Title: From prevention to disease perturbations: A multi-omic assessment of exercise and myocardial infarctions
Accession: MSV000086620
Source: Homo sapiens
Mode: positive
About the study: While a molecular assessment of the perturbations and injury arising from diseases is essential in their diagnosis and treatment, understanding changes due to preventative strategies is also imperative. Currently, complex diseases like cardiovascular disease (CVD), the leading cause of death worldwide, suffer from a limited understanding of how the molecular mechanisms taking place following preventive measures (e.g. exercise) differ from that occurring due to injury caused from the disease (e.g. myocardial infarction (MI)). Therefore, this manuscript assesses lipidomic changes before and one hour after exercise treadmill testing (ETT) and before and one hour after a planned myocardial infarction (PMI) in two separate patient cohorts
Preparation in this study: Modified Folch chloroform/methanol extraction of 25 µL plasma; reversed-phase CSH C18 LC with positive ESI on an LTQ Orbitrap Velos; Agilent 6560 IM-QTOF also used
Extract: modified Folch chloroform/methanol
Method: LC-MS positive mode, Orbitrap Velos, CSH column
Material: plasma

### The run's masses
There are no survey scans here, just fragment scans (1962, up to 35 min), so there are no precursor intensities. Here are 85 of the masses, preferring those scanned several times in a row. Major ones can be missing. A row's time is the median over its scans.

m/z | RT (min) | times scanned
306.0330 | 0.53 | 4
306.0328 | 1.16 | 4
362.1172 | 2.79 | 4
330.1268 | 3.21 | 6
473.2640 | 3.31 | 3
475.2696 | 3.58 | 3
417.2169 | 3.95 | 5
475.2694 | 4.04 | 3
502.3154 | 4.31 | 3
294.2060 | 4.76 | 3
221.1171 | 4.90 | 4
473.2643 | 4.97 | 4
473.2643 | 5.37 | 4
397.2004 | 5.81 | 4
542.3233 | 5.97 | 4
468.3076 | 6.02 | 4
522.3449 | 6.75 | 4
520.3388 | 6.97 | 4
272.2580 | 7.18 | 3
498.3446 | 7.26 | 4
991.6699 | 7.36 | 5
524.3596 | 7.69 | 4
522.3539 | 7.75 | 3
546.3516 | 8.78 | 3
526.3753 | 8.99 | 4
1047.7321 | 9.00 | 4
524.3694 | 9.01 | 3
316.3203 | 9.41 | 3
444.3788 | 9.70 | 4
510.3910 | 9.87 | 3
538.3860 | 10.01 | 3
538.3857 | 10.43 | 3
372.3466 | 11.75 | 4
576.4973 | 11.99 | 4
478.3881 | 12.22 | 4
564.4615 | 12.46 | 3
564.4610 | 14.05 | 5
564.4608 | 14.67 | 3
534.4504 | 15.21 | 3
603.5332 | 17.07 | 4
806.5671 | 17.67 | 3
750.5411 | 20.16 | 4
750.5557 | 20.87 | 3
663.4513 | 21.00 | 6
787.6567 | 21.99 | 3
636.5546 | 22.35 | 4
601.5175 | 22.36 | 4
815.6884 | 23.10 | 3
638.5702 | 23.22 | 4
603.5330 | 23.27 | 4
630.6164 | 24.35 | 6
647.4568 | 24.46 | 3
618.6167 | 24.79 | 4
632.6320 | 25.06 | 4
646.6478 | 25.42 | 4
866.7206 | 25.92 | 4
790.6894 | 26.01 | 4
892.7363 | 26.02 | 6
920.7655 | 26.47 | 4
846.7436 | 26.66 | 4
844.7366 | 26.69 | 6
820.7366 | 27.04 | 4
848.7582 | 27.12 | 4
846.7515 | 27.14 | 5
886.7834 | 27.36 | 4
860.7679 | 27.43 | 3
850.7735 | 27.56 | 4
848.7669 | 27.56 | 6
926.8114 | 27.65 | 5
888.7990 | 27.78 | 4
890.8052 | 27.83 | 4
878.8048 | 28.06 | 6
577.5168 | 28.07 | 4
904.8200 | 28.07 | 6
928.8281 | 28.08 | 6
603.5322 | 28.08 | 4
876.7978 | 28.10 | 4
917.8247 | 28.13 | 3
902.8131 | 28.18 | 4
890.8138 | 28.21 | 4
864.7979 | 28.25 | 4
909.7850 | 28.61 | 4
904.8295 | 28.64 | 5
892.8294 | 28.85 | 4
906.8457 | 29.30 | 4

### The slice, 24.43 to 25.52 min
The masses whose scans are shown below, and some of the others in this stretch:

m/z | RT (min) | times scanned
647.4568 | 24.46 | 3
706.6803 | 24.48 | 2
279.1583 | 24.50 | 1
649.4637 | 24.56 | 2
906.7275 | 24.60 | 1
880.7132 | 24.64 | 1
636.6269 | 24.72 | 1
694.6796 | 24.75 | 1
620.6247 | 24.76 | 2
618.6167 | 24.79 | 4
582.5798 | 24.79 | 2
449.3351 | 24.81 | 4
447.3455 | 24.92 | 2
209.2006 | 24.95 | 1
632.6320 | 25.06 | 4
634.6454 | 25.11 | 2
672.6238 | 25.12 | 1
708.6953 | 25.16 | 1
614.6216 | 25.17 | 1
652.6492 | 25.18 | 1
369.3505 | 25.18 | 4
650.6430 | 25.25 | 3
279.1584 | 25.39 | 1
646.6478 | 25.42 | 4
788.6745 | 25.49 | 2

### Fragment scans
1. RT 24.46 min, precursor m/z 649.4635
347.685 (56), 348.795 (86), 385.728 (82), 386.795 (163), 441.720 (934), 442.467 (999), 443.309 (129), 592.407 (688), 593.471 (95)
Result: Tentative composition C42H64O3P+. What was isolated is the M+2 isotope of that ion.

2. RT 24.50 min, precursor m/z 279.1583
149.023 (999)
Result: Likely formula C16H22O4 ([M+H]+, ion C16H23O4+). Class: Benzene and substituted derivatives. A better scan would help confirm this.
Annotated peaks: 149.023 = C8H5O3+
Chance of each structure for C16H22O4 [M+H]+: Dibutyl phthalate, CCCCOC(=O)c1ccccc1C(=O)OCCCC: 0.25; Diisobutyl phthalate, CC(C)COC(=O)c1ccccc1C(=O)OCC(C)C: 0.07; Octyl hydrogen phthalate, CCCCCCCCOC(=O)c1ccccc1C(=O)O: 0.05; something else: 0.63

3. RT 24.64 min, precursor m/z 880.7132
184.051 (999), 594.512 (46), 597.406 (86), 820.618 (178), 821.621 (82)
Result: Tentatively the lipid PC O-44:4 (C52H98NO7P, [M+H]+). A better scan would help confirm this.

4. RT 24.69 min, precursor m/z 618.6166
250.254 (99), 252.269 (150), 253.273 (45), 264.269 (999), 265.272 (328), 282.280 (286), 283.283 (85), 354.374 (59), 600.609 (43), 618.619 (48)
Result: The ion is C41H80NO2+. Class: Sphingolipids.
Annotated peaks: 250.254 = C17H32N+; 252.269 = C17H34N+; 264.269 = C18H34N+; 282.280 = C18H36NO+; 354.374 = C23H48NO+; 600.609 = C41H78NO+ (loss of H2O); 618.619 = C41H80NO2+ precursor

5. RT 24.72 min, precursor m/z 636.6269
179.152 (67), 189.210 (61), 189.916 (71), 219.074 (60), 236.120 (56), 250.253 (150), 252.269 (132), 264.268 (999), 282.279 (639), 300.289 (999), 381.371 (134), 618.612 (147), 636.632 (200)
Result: ceramide; Cer 18:1;O2/23:0; C41H81NO3; [M+H]+.
Annotated peaks: 250.253 = C17H32N+; 252.269 = C17H34N+; 264.268 = C18H34N+; 282.279 = C18H36NO+; 300.289 = C18H38NO2+; 381.371 = C25H49O2+; 636.632 = C41H82NO3+ precursor

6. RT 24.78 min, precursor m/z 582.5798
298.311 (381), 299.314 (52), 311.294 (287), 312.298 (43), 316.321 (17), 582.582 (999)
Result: The ion is C37H76NO3+.
Annotated peaks: 298.311 = C19H40NO+; 311.294 = C20H39O2+; 316.321 = C19H42NO2+; 582.582 = C37H76NO3+ precursor

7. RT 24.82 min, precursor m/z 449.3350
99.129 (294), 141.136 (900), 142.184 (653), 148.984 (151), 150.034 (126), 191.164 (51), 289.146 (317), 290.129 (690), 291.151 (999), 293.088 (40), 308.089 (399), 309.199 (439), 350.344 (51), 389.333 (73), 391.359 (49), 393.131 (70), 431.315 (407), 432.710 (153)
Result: Tentative composition C26H45N2O4+. A better scan would help confirm this. Some main peaks are unassigned, so the spectrum may be mixed.

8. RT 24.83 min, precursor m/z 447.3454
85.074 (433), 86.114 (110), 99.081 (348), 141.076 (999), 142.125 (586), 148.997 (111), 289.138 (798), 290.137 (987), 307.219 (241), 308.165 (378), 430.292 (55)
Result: Tentative composition C28H47O4+. Some main peaks are unassigned, so the spectrum may be mixed.

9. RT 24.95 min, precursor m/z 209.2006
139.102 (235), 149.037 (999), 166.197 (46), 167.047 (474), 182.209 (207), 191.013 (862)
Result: The ion is C13H25N2+. A better scan would help confirm this. Some main peaks are unassigned, so the spectrum may be mixed.

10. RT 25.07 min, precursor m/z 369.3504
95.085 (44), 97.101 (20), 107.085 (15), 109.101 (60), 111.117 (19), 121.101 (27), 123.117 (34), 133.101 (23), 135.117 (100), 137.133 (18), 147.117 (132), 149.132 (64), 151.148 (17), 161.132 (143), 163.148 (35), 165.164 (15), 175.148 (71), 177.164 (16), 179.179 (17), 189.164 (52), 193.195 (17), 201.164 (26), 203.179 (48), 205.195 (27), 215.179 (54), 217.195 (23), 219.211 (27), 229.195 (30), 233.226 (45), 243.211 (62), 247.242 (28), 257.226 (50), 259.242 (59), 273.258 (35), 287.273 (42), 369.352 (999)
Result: The ion is C27H45+. Class: Steroids and steroid derivatives.
Annotated peaks: 95.085 = C7H11+; 97.101 = C7H13+; 107.085 = C8H11+; 109.101 = C8H13+; 111.117 = C8H15+; 121.101 = C9H13+; 123.117 = C9H15+; 133.101 = C10H13+; 135.117 = C10H15+; 137.133 = C10H17+; 147.117 = C11H15+; 149.132 = C11H17+; 151.148 = C11H19+; 161.132 = C12H17+; 163.148 = C12H19+; 165.164 = C12H21+; 175.148 = C13H19+; 177.164 = C13H21+; 179.179 = C13H23+; 189.164 = C14H21+; 193.195 = C14H25+; 201.164 = C15H21+; 203.179 = C15H23+; 205.195 = C15H25+; 215.179 = C16H23+; 217.195 = C16H25+; 219.211 = C16H27+; 229.195 = C17H25+; 233.226 = C17H29+; 243.211 = C18H27+; 247.242 = C18H31+; 257.226 = C19H29+; 259.242 = C19H31+; 273.258 = C20H33+ (loss of C7H12); 287.273 = C21H35+ (loss of C6H10); 369.352 = C27H45+ precursor

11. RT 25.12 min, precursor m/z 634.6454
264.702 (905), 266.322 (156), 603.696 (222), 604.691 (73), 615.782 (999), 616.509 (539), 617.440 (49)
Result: Likely inorganic or metal-containing ion. A better scan would help confirm this.

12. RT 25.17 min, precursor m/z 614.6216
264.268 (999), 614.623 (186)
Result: Tentatively the lipid Cer 42:1;O2 (C42H83NO3, [M+H-2H2O]+).
Annotated peaks: 264.268 = C18H34N+; 614.623 = C42H80NO+ precursor

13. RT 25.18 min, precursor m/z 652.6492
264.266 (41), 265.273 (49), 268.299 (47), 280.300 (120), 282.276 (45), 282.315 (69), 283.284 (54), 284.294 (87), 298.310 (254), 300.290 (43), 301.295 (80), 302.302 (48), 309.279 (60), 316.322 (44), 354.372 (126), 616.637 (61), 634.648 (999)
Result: Tentative composition C42H84NO3+. What was isolated is the M+2 isotope of that ion.

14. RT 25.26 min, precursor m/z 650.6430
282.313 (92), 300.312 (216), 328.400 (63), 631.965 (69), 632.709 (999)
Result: Appears at about the same time as scan 12, and together they fit one molecule, C42H83NO3, as [M+H-2H2O]+ there and [M+H]+ here. So this ion is probably C42H84NO3+.

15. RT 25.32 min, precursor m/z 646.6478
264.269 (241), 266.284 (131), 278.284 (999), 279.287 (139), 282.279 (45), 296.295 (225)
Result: The ion is C43H84NO2+. Class: Sphingolipids.
Annotated peaks: 264.269 = C18H34N+; 266.284 = C18H36N+; 278.284 = C19H36N+; 282.279 = C18H36NO+; 296.295 = C19H38NO+

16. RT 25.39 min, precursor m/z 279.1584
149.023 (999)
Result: Likely formula C16H22O4 ([M+H]+, ion C16H23O4+). Class: Benzene and substituted derivatives. A better scan would help confirm this.
Annotated peaks: 149.023 = C8H5O3+
Chance of each structure for C16H22O4 [M+H]+: Dibutyl phthalate, CCCCOC(=O)c1ccccc1C(=O)OCCCC: 0.25; Diisobutyl phthalate, CC(C)COC(=O)c1ccccc1C(=O)OCC(C)C: 0.07; Octyl hydrogen phthalate, CCCCCCCCOC(=O)c1ccccc1C(=O)O: 0.05; something else: 0.63

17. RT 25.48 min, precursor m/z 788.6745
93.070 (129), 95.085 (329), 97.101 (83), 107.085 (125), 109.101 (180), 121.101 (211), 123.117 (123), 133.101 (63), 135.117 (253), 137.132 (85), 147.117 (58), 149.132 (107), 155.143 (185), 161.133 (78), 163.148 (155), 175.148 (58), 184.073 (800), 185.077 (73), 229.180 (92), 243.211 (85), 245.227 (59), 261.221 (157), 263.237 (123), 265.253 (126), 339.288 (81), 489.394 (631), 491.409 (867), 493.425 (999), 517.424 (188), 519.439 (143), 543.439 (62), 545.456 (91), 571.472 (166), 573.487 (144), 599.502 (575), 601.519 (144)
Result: [M+NH4]+ of TG 46:4, C49H86O6 (rule-based lipid annotation). Only the total of carbons and double bonds is known.
Annotated peaks: 93.070 = C7H9+; 95.085 = C7H11+; 97.101 = C7H13+; 107.085 = C8H11+; 109.101 = C8H13+; 121.101 = C9H13+; 123.117 = C9H15+; 133.101 = C10H13+; 135.117 = C10H15+; 137.132 = C10H17+; 147.117 = C11H15+; 149.132 = C11H17+; 155.143 = C10H19O+; 161.133 = C12H17+; 163.148 = C12H19+; 175.148 = C13H19+; 229.180 = C13H25O3+; 243.211 = C18H27+; 245.227 = C18H29+; 261.221 = C18H29O+; 263.237 = C18H31O+; 265.253 = C18H33O+; 339.288 = C21H39O3+; 489.394 = C31H53O4+; 491.409 = C31H55O4+; 493.425 = C31H57O4+; 517.424 = C33H57O4+; 519.439 = C33H59O4+; 543.439 = C35H59O4+; 545.456 = C35H61O4+; 571.472 = C37H63O4+; 573.487 = C37H65O4+; 599.502 = C39H67O4+; 601.519 = C39H69O4+

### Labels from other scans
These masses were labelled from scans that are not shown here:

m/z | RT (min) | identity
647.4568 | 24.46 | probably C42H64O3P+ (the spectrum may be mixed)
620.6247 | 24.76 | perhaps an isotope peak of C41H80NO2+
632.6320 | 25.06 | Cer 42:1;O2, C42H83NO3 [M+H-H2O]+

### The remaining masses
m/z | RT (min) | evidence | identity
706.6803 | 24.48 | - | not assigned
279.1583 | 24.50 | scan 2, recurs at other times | probably C16H22O4 [M+H]+ (perhaps background, or a peak's tail)
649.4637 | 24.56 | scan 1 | perhaps an isotope peak of C42H64O3P+
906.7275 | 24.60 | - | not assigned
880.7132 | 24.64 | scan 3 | tentatively PC O-44:4, C52H98NO7P [M+H]+
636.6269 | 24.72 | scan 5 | Cer 18:1;O2/23:0, C41H81NO3 [M+H]+
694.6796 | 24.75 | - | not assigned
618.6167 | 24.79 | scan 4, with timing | probably [M+H-H2O]+ of the molecule that gives 636.6269 (Cer 18:1;O2/23:0)
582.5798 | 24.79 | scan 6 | C37H76NO3+
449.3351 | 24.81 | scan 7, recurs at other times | tentatively C26H45N2O4+ (the spectrum may be mixed) (perhaps background, or a peak's tail)
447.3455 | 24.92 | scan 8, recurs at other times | tentatively C28H47O4+ (the spectrum may be mixed) (perhaps background, or a peak's tail)
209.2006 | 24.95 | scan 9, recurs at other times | probably C13H25N2+ (the spectrum may be mixed) (perhaps background, or a peak's tail)
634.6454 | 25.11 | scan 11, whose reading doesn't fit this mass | not assigned
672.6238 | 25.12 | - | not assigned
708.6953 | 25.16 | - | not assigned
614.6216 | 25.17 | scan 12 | tentatively Cer 42:1;O2, C42H83NO3 [M+H-2H2O]+
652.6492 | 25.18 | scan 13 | perhaps an isotope peak of C42H84NO3+
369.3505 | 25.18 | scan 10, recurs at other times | C27H45+ (perhaps background, or a peak's tail)
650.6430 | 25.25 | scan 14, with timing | probably [M+H]+ of the molecule that gives 614.6216 (tentatively Cer 42:1;O2)
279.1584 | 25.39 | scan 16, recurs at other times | probably C16H22O4 [M+H]+ (perhaps background, or a peak's tail)
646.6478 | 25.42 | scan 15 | C43H84NO2+
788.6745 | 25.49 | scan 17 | TG 46:4, C49H86O6 [M+NH4]+

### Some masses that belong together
- At 24.72 min, 2 masses probably come from one molecule, Cer 18:1;O2/23:0 (C41H81NO3): 636.6269 [M+H]+ and 618.6167 [M+H-H2O]+.
- At 25.17 min, 2 masses probably come from one molecule, tentatively Cer 42:1;O2 (C42H83NO3): 614.6216 [M+H-2H2O]+ and 650.6430 [M+H]+.